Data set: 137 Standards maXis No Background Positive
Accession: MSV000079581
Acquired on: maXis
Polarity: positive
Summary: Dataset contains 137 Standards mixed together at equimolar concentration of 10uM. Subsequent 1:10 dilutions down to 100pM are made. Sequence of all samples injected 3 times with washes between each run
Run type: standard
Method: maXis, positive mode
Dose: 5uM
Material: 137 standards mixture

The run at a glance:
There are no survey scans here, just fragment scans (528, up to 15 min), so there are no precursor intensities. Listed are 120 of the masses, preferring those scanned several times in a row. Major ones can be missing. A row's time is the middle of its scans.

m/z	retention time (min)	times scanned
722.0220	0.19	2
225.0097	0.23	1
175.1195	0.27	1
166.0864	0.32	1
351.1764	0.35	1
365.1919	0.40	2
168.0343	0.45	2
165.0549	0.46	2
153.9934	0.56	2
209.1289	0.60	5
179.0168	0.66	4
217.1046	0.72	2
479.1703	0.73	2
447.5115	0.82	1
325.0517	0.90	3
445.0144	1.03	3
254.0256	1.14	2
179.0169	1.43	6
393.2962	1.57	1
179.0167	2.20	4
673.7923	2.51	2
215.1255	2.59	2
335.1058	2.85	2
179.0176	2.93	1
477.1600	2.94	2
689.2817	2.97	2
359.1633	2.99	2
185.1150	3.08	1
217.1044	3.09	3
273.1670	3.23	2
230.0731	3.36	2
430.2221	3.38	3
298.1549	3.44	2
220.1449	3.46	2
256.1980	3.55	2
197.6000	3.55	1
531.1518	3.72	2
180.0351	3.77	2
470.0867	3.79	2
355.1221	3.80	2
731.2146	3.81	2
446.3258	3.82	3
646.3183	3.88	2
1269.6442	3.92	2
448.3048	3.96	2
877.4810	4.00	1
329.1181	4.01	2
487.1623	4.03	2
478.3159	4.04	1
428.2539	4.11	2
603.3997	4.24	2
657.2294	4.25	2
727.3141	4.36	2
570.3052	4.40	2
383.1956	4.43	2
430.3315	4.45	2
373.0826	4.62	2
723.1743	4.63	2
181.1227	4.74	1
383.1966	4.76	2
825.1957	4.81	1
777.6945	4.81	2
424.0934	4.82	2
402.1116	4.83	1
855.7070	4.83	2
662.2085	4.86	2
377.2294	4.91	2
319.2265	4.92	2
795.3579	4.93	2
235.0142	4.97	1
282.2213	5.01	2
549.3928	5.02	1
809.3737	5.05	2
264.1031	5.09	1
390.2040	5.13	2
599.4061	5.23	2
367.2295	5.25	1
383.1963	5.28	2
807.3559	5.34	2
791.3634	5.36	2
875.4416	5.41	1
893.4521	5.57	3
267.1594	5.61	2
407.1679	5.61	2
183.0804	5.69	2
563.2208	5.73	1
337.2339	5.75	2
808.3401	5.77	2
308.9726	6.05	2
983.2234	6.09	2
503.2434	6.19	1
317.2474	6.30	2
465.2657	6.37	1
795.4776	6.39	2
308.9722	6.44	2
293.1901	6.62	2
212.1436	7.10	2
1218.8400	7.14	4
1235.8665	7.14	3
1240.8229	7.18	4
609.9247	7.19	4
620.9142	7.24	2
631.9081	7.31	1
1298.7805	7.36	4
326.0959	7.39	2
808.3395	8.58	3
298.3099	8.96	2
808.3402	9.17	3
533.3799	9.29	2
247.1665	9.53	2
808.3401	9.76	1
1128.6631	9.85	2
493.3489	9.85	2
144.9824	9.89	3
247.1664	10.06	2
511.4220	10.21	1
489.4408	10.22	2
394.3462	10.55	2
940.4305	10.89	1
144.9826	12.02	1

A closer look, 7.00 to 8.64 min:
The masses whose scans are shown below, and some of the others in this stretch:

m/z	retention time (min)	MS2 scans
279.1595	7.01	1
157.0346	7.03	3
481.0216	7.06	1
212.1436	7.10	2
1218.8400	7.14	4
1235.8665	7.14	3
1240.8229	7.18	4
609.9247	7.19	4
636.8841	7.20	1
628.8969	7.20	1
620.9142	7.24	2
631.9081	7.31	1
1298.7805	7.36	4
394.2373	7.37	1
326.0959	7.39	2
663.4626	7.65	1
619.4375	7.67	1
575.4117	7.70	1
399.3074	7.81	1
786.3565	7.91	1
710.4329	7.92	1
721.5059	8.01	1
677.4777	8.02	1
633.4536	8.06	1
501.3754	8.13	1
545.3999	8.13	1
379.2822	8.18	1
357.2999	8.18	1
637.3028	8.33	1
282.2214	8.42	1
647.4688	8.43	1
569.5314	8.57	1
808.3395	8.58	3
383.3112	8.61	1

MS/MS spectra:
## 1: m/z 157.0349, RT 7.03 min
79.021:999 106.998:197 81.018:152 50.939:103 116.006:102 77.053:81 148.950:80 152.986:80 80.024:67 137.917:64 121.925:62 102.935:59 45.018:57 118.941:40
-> Ion formula C4H13O2S2+; adduct and structure open. A better scan would help confirm this.
Fragment ions:
- 79.021: C2H7OS+
- 106.998: C3H7S2+

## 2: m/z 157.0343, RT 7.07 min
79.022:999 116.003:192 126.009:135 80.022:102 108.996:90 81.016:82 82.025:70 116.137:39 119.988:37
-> Best ion formula, uncertain: C4H13O2S2+. A better scan would help confirm this.
Fragment ions:
- 79.022: C2H7OS+

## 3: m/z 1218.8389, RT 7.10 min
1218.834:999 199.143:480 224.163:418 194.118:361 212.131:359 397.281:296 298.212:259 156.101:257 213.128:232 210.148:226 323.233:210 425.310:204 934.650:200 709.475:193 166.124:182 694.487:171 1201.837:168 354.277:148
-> [M+H]+ of C62H111N11O13: Cyclosporin C, CC=CCC(C)C(O)C1C(=O)NC(C(C)O)C(=O)N(C)CC(=O)N(C)C(CC(C)C)C(=O)NC(C(C)C)C(=O)N(C)C(CC(C)C)C(=O)NC(C)C(=O)NC(C)C(=O)N(C)C(CC(C)C)C(=O)N(C)C(CC(C)C)C(=O)N(C)C(C(C)C)C(=O)N1C, or an isomer much like it.
Fragment ions:
- 156.101: C8H14NO2+
- 194.118: C11H16NO2+
- 199.143: C10H19N2O2+
- 210.148: C12H20NO2+
- 212.131: C14H16N2+•
- 224.163: C13H22NO2+
- 298.212: C15H28N3O3+
- 323.233: C18H31N2O3+
- 354.277: C24H36NO+
- 1201.837: C62H111N11O12+•
- 1218.834: C62H112N11O13+ precursor
Ranked candidates for C62H111N11O13 [M+H]+:
- Cyclosporin C, CC=CCC(C)C(O)C1C(=O)NC(C(C)O)C(=O)N(C)CC(=O)N(C)C(CC(C)C)C(=O)NC(C(C)C)C(=O)N(C)C(CC(C)C)C(=O)NC(C)C(=O)NC(C)C(=O)N(C)C(CC(C)C)C(=O)N(C)C(CC(C)C)C(=O)N(C)C(C(C)C)C(=O)N1C: 48%
- [8'-Hydroxy-MeBmt]1-CsA, CCC1NC(=O)C(C(O)C(C)CC=CCO)N(C)C(=O)C(C(C)C)N(C)C(=O)C(CC(C)C)N(C)C(=O)C(CC(C)C)N(C)C(=O)C(C)NC(=O)C(C)NC(=O)C(CC(C)C)N(C)C(=O)C(C(C)C)NC(=O)C(CC(C)C)N(C)C(=O)CN(C)C1=O: 16%
- CC=CCC(C)C(O)C1C(=O)NC(CCO)C(=O)N(C)CC(=O)N(C)C(CC(C)C)C(=O)NC(C(C)C)C(=O)N(C)C(CC(C)C)C(=O)NC(C)C(=O)NC(C)C(=O)N(C)C(CC(C)C)C(=O)N(C)C(CC(C)C)C(=O)N(C)C(C(C)C)C(=O)N1C: 9%
- CC=CCC(C)C(O)C1C(=O)NC(CC)C(=O)N(C)CC(=O)N(C)C(CC(C)C)C(=O)NC(C)(C(C)O)C(=O)N(C)C(CC(C)C)C(=O)NC(C)C(=O)NC(C)C(=O)N(C)C(CC(C)C)C(=O)N(C)C(CC(C)C)C(=O)N(C)C(C(C)C)C(=O)N1C: 5%
- CC=CCC(C)C(O)C1C(=O)NC(CC)C(=O)N(C)C(C)C(=O)N(C)C(C(C)CO)C(=O)NC(C(C)C)C(=O)N(C)C(CC(C)C)C(=O)NC(C)C(=O)NC(C)C(=O)N(C)C(CC(C)C)C(=O)N(C)C(CC(C)C)C(=O)N(C)C(C(C)C)C(=O)N1C: 5%
- none of these: 17%

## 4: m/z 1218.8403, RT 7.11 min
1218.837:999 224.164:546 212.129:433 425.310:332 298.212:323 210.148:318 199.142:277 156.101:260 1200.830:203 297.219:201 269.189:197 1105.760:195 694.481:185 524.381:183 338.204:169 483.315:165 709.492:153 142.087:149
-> Likely formula C62H111N11O13 ([M+H]+, ion C62H112N11O13+). Likely class: Peptidomimetics.
Fragment ions:
- 142.087: C7H12NO2+
- 156.101: C8H14NO2+
- 210.148: C12H20NO2+
- 212.129: C11H18NO3+
- 224.164: C13H22NO2+
- 269.189: C19H25O+
- 297.219: C19H27N3+•
- 298.212: C15H28N3O3+
- 1200.830: C62H110N11O12+
- 1218.837: C62H112N11O13+ precursor

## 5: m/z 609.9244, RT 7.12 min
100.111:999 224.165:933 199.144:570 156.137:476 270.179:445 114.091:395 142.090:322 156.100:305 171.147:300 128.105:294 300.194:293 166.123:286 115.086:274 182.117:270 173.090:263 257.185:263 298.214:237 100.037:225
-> By mass alone: 115.086 C5H11N2O+, 100.111 C6H14N+.

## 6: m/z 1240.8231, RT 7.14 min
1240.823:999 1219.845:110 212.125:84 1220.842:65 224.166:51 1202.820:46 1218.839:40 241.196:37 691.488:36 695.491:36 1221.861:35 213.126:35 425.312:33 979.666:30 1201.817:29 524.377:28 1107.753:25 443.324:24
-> Comes out with scan 3, and the two masses fit one molecule, C62H111N11O13, as [M+H]+ there and [M+Na]+ here. So this ion is probably C62H111N11NaO13+.

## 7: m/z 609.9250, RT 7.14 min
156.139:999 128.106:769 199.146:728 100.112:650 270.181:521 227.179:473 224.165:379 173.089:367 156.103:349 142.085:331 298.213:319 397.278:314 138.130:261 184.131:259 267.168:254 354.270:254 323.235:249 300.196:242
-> By mass alone: 156.139 C9H18NO+, 100.112 C6H14N+.

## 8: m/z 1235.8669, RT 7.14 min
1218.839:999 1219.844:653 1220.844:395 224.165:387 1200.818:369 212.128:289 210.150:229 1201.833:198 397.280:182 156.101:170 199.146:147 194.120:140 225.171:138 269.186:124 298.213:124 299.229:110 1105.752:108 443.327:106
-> Elutes with scan 3, and the two masses fit one molecule, C62H111N11O13, as [M+H]+ there and [M+NH4]+ here. The ion is then C62H115N12O13+.
Fragment ions:
- 156.101: C8H14NO2+
- 212.128: C11H18NO3+
- 224.165: C13H22NO2+
- 269.186: C14H25N2O3+
- 299.229: C12H27N8O+
- 1201.833: C62H111N11O12+•
- 1218.839: C62H112N11O13+
- 1219.844: C62H113N11O13+•
- 1220.844: C61H112N12O13+•

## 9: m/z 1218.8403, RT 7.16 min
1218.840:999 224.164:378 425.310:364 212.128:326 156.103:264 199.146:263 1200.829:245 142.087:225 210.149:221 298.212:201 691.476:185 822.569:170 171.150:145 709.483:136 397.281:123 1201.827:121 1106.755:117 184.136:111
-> Likely formula C62H111N11O13 ([M+H]+, ion C62H112N11O13+). Likely class: Peptidomimetics.
Fragment ions:
- 142.087: C7H12NO2+
- 210.149: C12H20NO2+
- 212.128: C11H18NO3+
- 224.164: C13H22NO2+
- 298.212: C15H28N3O3+
- 1200.829: C62H110N11O12+
- 1218.840: C62H112N11O13+ precursor

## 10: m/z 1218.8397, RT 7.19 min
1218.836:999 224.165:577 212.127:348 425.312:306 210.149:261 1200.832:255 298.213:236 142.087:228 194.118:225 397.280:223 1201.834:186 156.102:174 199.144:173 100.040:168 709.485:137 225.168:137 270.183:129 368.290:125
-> Likely formula C62H111N11O13 ([M+H]+, ion C62H112N11O13+). Likely class: Peptidomimetics.
Fragment ions:
- 100.040: C4H6NO2+
- 156.102: C8H14NO2+
- 194.118: C11H16NO2+
- 199.144: C10H19N2O2+
- 210.149: C12H20NO2+
- 212.127: C11H18NO3+
- 224.165: C13H22NO2+
- 298.213: C15H28N3O3+
- 368.290: C20H38N3O3+
- 1200.832: C62H110N11O12+
- 1201.834: C62H111N11O12+•
- 1218.836: C62H112N11O13+ precursor

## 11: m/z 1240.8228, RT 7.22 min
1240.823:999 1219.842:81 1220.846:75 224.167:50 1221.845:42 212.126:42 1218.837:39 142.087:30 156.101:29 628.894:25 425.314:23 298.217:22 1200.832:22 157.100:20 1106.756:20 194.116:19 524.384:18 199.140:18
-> Elutes with scan 3, and together they fit one molecule, C62H111N11O13, as [M+H]+ there and [M+Na]+ here. That would make the ion C62H111N11NaO13+.

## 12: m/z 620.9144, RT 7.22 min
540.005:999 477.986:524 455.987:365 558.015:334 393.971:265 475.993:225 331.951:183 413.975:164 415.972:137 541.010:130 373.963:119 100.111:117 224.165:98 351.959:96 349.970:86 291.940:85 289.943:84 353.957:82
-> Reads as inorganic or metal-containing ion.

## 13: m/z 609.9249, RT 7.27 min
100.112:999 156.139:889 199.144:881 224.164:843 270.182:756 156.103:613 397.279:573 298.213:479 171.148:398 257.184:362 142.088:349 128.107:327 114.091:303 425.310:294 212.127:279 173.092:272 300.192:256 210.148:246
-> By mass alone: 156.139 C9H18NO+, 128.107 C7H14NO+, 114.091 C6H12NO+, 100.112 C6H14N+.

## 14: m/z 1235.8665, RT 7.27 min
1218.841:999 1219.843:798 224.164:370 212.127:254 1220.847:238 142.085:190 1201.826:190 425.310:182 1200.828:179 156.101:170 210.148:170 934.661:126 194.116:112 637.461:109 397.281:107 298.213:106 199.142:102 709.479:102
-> Comes out with scan 3, and together they fit one molecule, C62H111N11O13, as [M+H]+ there and [M+NH4]+ here. So this ion is probably C62H115N12O13+.
Fragment ions:
- 156.101: C8H14NO2+
- 194.116: C9H14N4O+•
- 210.148: C12H20NO2+
- 212.127: C11H18NO3+
- 224.164: C13H22NO2+
- 298.213: C15H28N3O3+
- 1200.828: C62H110N11O12+
- 1201.826: C61H109N12O12+
- 1218.841: C62H112N11O13+
- 1219.843: C61H111N12O13+

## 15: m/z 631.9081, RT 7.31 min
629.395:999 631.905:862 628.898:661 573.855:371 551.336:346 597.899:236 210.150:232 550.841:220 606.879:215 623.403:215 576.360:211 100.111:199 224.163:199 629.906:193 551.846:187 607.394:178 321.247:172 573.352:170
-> Unassigned.

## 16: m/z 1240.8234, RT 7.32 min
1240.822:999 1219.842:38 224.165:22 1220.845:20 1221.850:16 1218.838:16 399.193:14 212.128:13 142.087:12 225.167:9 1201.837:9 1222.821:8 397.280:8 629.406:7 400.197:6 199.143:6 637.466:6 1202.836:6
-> This mass peaks at the same time as that of scan 3, and the two masses fit one molecule, C62H111N11O13, as [M+H]+ there and [M+Na]+ here. That would make the ion C62H111N11NaO13+.
Fragment ions:
- 199.143: C10H19N2O2+
- 212.128: C11H18NO3+
- 224.165: C13H22NO2+
- 1240.822: C62H111N11NaO13+ precursor
Ranked candidates for C62H111N11O13 [M+Na]+:
- Cyclosporin C, CC=CCC(C)C(O)C1C(=O)NC(C(C)O)C(=O)N(C)CC(=O)N(C)C(CC(C)C)C(=O)NC(C(C)C)C(=O)N(C)C(CC(C)C)C(=O)NC(C)C(=O)NC(C)C(=O)N(C)C(CC(C)C)C(=O)N(C)C(CC(C)C)C(=O)N(C)C(C(C)C)C(=O)N1C: 24%
- [8'-Hydroxy-MeBmt]1-CsA, CCC1NC(=O)C(C(O)C(C)CC=CCO)N(C)C(=O)C(C(C)C)N(C)C(=O)C(CC(C)C)N(C)C(=O)C(CC(C)C)N(C)C(=O)C(C)NC(=O)C(C)NC(=O)C(CC(C)C)N(C)C(=O)C(C(C)C)NC(=O)C(CC(C)C)N(C)C(=O)CN(C)C1=O: 12%
- cyclosporin A metabolite M18, CCC1NC(=O)C(C2OC(CCO)CC2C)N(C)C(=O)C(C(C)C)N(C)C(=O)C(CC(C)C)N(C)C(=O)C(CC(C)C)N(C)C(=O)C(C)NC(=O)C(C)NC(=O)C(CC(C)C)N(C)C(=O)C(C(C)C)NC(=O)C(CC(C)C)N(C)C(=O)CN(C)C1=O: 5%
- none of these: 59%

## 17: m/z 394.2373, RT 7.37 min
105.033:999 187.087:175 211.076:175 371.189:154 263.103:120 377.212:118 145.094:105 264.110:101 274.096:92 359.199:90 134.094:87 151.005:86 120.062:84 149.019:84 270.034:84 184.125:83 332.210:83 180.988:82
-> Tentatively estradiol benzoate, CC12CCC3c4ccc(OC(=O)c5ccccc5)cc4CCC3C1CCC2O (C25H28O3, [M+NH4]+).
Fragment ions:
- 105.033: C7H5O+
- 211.076: C14H11O2+
- 359.199: C25H27O2+
- 377.212: C25H29O3+
Ranked candidates:
- estradiol benzoate, CC12CCC3c4ccc(OC(=O)c5ccccc5)cc4CCC3C1CCC2O as [M+NH4]+: 56%
- Acidissiminol, CC(C)=CCC(O)C(C)=CCOc1ccc(CCNC(=O)c2ccccc2)cc1 as [M+H]+: 4%
- CC12CCC3c4ccc(OC(=O)c5ccccc5)cc4CCC3C1CC(O)C2 as [M+NH4]+: 4%
- none of these: 36%

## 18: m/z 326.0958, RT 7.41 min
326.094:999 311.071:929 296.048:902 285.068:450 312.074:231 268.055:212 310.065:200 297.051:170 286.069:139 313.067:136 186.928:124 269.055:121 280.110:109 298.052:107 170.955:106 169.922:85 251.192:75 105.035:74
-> Ion formula C17H16N3O2S+; adduct and structure open.
Fragment ions:
- 268.055: C16H12O2S+•
- 285.068: C15H13N2O2S+
- 296.048: C15H10N3O2S+
- 310.065: C16H12N3O2S+
- 311.071: C16H13N3O2S+•
- 326.094: C17H16N3O2S+ precursor

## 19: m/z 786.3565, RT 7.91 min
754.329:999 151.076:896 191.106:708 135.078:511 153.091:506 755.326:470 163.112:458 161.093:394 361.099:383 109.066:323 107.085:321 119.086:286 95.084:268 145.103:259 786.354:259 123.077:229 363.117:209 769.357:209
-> [M+H]+ of C43H51N3O11, probably Rifaximin, COC1C=COC2(C)Oc3c(C)c(O)c4c(O)c(c5c(nc6cc(C)ccn65)c4c3C2=O)NC(=O)C(C)=CC=CC(C)C(O)C(C)C(O)C(C)C(OC(C)=O)C1C.
Fragment ions:
- 95.084: C7H11+
- 107.085: C8H11+
- 119.086: C9H11+
- 135.078: C7H9N3+•
- 151.076: C9H11O2+
- 153.091: C9H13O2+
- 163.112: C11H15O+
- 191.106: C12H15O2+
- 754.329: C42H48N3O10+
- 769.357: C43H51N3O10+•
- 786.354: C43H52N3O11+ precursor
Ranked candidates for C43H51N3O11 [M+H]+:
- Rifaximin, COC1C=COC2(C)Oc3c(C)c(O)c4c(O)c(c5c(nc6cc(C)ccn65)c4c3C2=O)NC(=O)C(C)=CC=CC(C)C(O)C(C)C(O)C(C)C(OC(C)=O)C1C: 75%
- COC1C=COC2(C)Oc3c(C)c(O)c4c(c3C2=O)C(N)=C(Nc2ccccc2)C(=NC(=O)C(C)=CC=CC(C)C(O)C(C)C(O)C(C)C(OC(C)=O)C1C)C4=O: 7%
- CCc1ccn2c(c1)nc1c3c4c5cc(O)c3c(O)c(c12)NC(=O)C(C)=CC=CC(C)C(O)C(C)C(O)C(C)C(OC(C)=O)C(C)C(OC)C=COC(C)(O5)C4=O: 3%
- none of these: 15%

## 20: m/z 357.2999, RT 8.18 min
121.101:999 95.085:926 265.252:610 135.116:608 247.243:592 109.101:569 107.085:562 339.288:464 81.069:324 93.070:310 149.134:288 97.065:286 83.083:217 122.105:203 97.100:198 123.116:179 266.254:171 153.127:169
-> MG 18:1, C21H40O4, [M+H]+ (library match). Class: monoacylglycerol.
Fragment ions:
- 81.069: C6H9+
- 93.070: C7H9+
- 95.085: C7H11+
- 97.065: C6H9O+
- 97.100: C7H13+
- 107.085: C8H11+
- 109.101: C8H13+
- 121.101: C9H13+
- 123.116: C9H15+
- 135.116: C10H15+
- 153.127: C10H17O+
- 247.243: C18H31+
- 265.252: C18H33O+
- 339.288: C21H39O3+

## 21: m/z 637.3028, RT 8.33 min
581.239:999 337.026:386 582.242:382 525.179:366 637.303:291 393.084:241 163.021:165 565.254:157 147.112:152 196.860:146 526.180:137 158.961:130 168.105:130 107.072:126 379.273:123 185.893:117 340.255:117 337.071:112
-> Best ion formula, uncertain: C23H46N6NaO13+.
Fragment ions:
- 107.072: C7H9N+•
- 147.112: C6H15N2O2+
- 581.239: C19H38N6NaO13+
- 637.303: C23H46N6NaO13+ precursor
Ranked candidates for C23H46N6O13 [M+Na]+:
- Neomycin, NCC1OC(OC2C(CO)OC(OC3C(O)C(N)CC(N)C3OC3OC(CN)C(O)C(O)C3N)C2O)C(N)C(O)C1O: 26%
- none of these: 74%

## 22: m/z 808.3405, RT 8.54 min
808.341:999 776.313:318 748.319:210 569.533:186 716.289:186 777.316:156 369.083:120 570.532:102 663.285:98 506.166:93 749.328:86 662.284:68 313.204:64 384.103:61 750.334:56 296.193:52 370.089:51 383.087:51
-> Tentatively Rifaximin, COC1C=COC2(C)Oc3c(C)c(O)c4c(O)c(c5c(nc6cc(C)ccn65)c4c3C2=O)NC(=O)C(C)=CC=CC(C)C(O)C(C)C(O)C(C)C(OC(C)=O)C1C (C43H51N3O11, [M+Na]+).
Fragment ions:
- 296.193: C13H27N3NaO3+
- 313.204: C20H27NO2+•
- 369.083: C20H14N2NaO4+
- 663.285: C34H44N2NaO10+
- 748.319: C41H47N3NaO9+
- 776.313: C42H47N3NaO10+
- 808.341: C43H51N3NaO11+ precursor
Ranked candidates for C43H51N3O11 [M+Na]+:
- Rifaximin, COC1C=COC2(C)Oc3c(C)c(O)c4c(O)c(c5c(nc6cc(C)ccn65)c4c3C2=O)NC(=O)C(C)=CC=CC(C)C(O)C(C)C(O)C(C)C(OC(C)=O)C1C: 66%
- COC1C=COC2(C)Oc3c(C)c(O)c4c(c3C2=O)C(N)=C(Nc2ccccc2)C(=NC(=O)C(C)=CC=CC(C)C(O)C(C)C(O)C(C)C(OC(C)=O)C1C)C4=O: 10%
- COC1C=COC2(C)Oc3c(C)c(O)c4c(O)c(c5c(nc6c(C)cccn65)c4c3C2=O)NC(=O)C(C)=CC=CC(C)C(O)C(C)C(O)C(C)C(OC(C)=O)C1C: 5%
- COC(=O)C1C(C)C(OC)C=COC2(C)Oc3c(C)c(O)c4c(O)c(c5c(nc6cc(C)ccn65)c4c3C2=O)NC(=O)C(C)=CC=CC(C)C(O)C(C)C(O)C1C: 5%
- COC1C=COC2(C)Oc3c(C)c(O)c4c(O)c(c5c(nc6ccc(C)cn65)c4c3C2=O)NC(=O)C(C)=CC=CC(C)C(O)C(C)C(O)C(C)C(OC(C)=O)C1C: 5%
- none of these: 9%

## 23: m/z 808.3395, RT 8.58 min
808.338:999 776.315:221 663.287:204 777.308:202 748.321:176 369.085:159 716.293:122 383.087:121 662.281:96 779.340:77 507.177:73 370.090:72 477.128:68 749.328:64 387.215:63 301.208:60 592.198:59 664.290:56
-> Tentatively Rifaximin, COC1C=COC2(C)Oc3c(C)c(O)c4c(O)c(c5c(nc6cc(C)ccn65)c4c3C2=O)NC(=O)C(C)=CC=CC(C)C(O)C(C)C(O)C(C)C(OC(C)=O)C1C (C43H51N3O11, [M+Na]+).
Fragment ions:
- 301.208: C13H30N2NaO4+
- 592.198: C35H30NO8+
- 662.281: C37H41N3NaO7+
- 776.315: C42H47N3NaO10+
- 779.340: C42H50N3NaO10+•
- 808.338: C43H51N3NaO11+ precursor
Ranked candidates for C43H51N3O11 [M+Na]+:
- Rifaximin, COC1C=COC2(C)Oc3c(C)c(O)c4c(O)c(c5c(nc6cc(C)ccn65)c4c3C2=O)NC(=O)C(C)=CC=CC(C)C(O)C(C)C(O)C(C)C(OC(C)=O)C1C: 66%
- COC1C=COC2(C)Oc3c(C)c(O)c4c(c3C2=O)C(N)=C(Nc2ccccc2)C(=NC(=O)C(C)=CC=CC(C)C(O)C(C)C(O)C(C)C(OC(C)=O)C1C)C4=O: 9%
- COC1C=COC2(C)Oc3c(C)c(O)c4c(O)c(c5c(nc6c(C)cccn65)c4c3C2=O)NC(=O)C(C)=CC=CC(C)C(O)C(C)C(O)C(C)C(OC(C)=O)C1C: 5%
- COC1C=COC2(C)Oc3c(C)c(O)c4c(O)c(c5c(nc6ccc(C)cn65)c4c3C2=O)NC(=O)C(C)=CC=CC(C)C(O)C(C)C(O)C(C)C(OC(C)=O)C1C: 4%
- COC(=O)C1C(C)C(OC)C=COC2(C)Oc3c(C)c(O)c4c(O)c(c5c(nc6cc(C)ccn65)c4c3C2=O)NC(=O)C(C)=CC=CC(C)C(O)C(C)C(O)C1C: 4%
- none of these: 12%

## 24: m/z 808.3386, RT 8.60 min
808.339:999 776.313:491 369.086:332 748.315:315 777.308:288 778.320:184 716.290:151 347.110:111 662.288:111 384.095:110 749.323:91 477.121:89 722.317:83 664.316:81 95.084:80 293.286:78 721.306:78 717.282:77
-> Tentatively Rifaximin, COC1C=COC2(C)Oc3c(C)c(O)c4c(O)c(c5c(nc6cc(C)ccn65)c4c3C2=O)NC(=O)C(C)=CC=CC(C)C(O)C(C)C(O)C(C)C(OC(C)=O)C1C (C43H51N3O11, [M+Na]+).
Fragment ions:
- 717.282: C42H41N2O9+
- 721.306: C40H46N2NaO9+
- 748.315: C41H47N3NaO9+
- 749.323: C41H48N3NaO9+•
- 776.313: C42H47N3NaO10+
- 808.339: C43H51N3NaO11+ precursor
Ranked candidates for C43H51N3O11 [M+Na]+:
- Rifaximin, COC1C=COC2(C)Oc3c(C)c(O)c4c(O)c(c5c(nc6cc(C)ccn65)c4c3C2=O)NC(=O)C(C)=CC=CC(C)C(O)C(C)C(O)C(C)C(OC(C)=O)C1C: 69%
- COC1C=COC2(C)Oc3c(C)c(O)c4c(c3C2=O)C(=N)C(Nc2ccccc2)=C(NC(=O)C(C)=CC=CC(C)C(O)C(C)C(O)C(C)C(OC(C)=O)C1C)C4=O: 9%
- COC1C=COC2(C)Oc3c(C)c(O)c4c(O)c(c5c(nc6c(C)cccn65)c4c3C2=O)NC(=O)C(C)=CC=CC(C)C(O)C(C)C(O)C(C)C(OC(C)=O)C1C: 4%
- COC1C=COC2(C)Oc3c(C)c(O)c4c(O)c(c5c(nc6ccc(C)cn65)c4c3C2=O)NC(=O)C(C)=CC=CC(C)C(O)C(C)C(O)C(C)C(OC(C)=O)C1C: 3%
- CCc1ccn2c(c1)nc1c3c4c5cc(O)c3c(O)c(c12)NC(=O)C(C)=CC=CC(C)C(O)C(C)C(O)C(C)C(OC(C)=O)C(C)C(OC)C=COC(C)(O5)C4=O: 3%
- none of these: 12%

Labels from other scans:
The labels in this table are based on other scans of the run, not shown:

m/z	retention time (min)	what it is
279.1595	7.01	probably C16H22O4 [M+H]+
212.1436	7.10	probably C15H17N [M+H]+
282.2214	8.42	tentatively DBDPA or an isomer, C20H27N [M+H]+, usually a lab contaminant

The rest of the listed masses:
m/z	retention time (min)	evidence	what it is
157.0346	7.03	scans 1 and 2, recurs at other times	probably C4H13O2S2+ (perhaps background, or a peak's tail)
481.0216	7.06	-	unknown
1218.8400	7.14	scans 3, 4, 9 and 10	Cyclosporin C or an isomer, C62H111N11O13 [M+H]+
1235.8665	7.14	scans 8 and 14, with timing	probably [M+NH4]+ of the molecule that gives 1218.8400 (Cyclosporin C or an isomer)
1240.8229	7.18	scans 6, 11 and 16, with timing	probably [M+Na]+ of the molecule that gives 1218.8400 (Cyclosporin C or an isomer)
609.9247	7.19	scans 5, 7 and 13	unknown
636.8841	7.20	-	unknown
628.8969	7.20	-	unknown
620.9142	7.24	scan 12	probably an inorganic or metal-containing ion
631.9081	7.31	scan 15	unknown
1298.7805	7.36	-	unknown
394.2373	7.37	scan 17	tentatively estradiol benzoate, C25H28O3 [M+NH4]+
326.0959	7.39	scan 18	C17H16N3O2S+
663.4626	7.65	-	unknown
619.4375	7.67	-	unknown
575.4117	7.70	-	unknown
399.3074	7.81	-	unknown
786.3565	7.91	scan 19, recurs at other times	likely Rifaximin, C43H51N3O11 [M+H]+ (perhaps background, or a peak's tail)
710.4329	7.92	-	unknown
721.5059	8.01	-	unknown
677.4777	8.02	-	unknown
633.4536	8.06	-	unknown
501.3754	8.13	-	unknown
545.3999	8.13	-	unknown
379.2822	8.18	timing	probably [M+Na]+ of the molecule that gives 357.2999 (putatively MG 18:1)
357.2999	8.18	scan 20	putatively MG 18:1, C21H40O4 [M+H]+
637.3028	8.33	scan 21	tentatively C23H46N6NaO13+
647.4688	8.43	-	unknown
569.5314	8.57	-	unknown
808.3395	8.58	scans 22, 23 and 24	tentatively Rifaximin, C43H51N3O11 [M+Na]+
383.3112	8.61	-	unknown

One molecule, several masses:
- At 7.14 min, 3 masses probably come from one molecule, Cyclosporin C or an isomer (C62H111N11O13): 1218.8400 [M+H]+, 1240.8229 [M+Na]+ and 1235.8665 [M+NH4]+.
- At 8.18 min, 2 masses probably come from one molecule, putatively MG 18:1 (C21H40O4): 357.2999 [M+H]+ and 379.2822 [M+Na]+.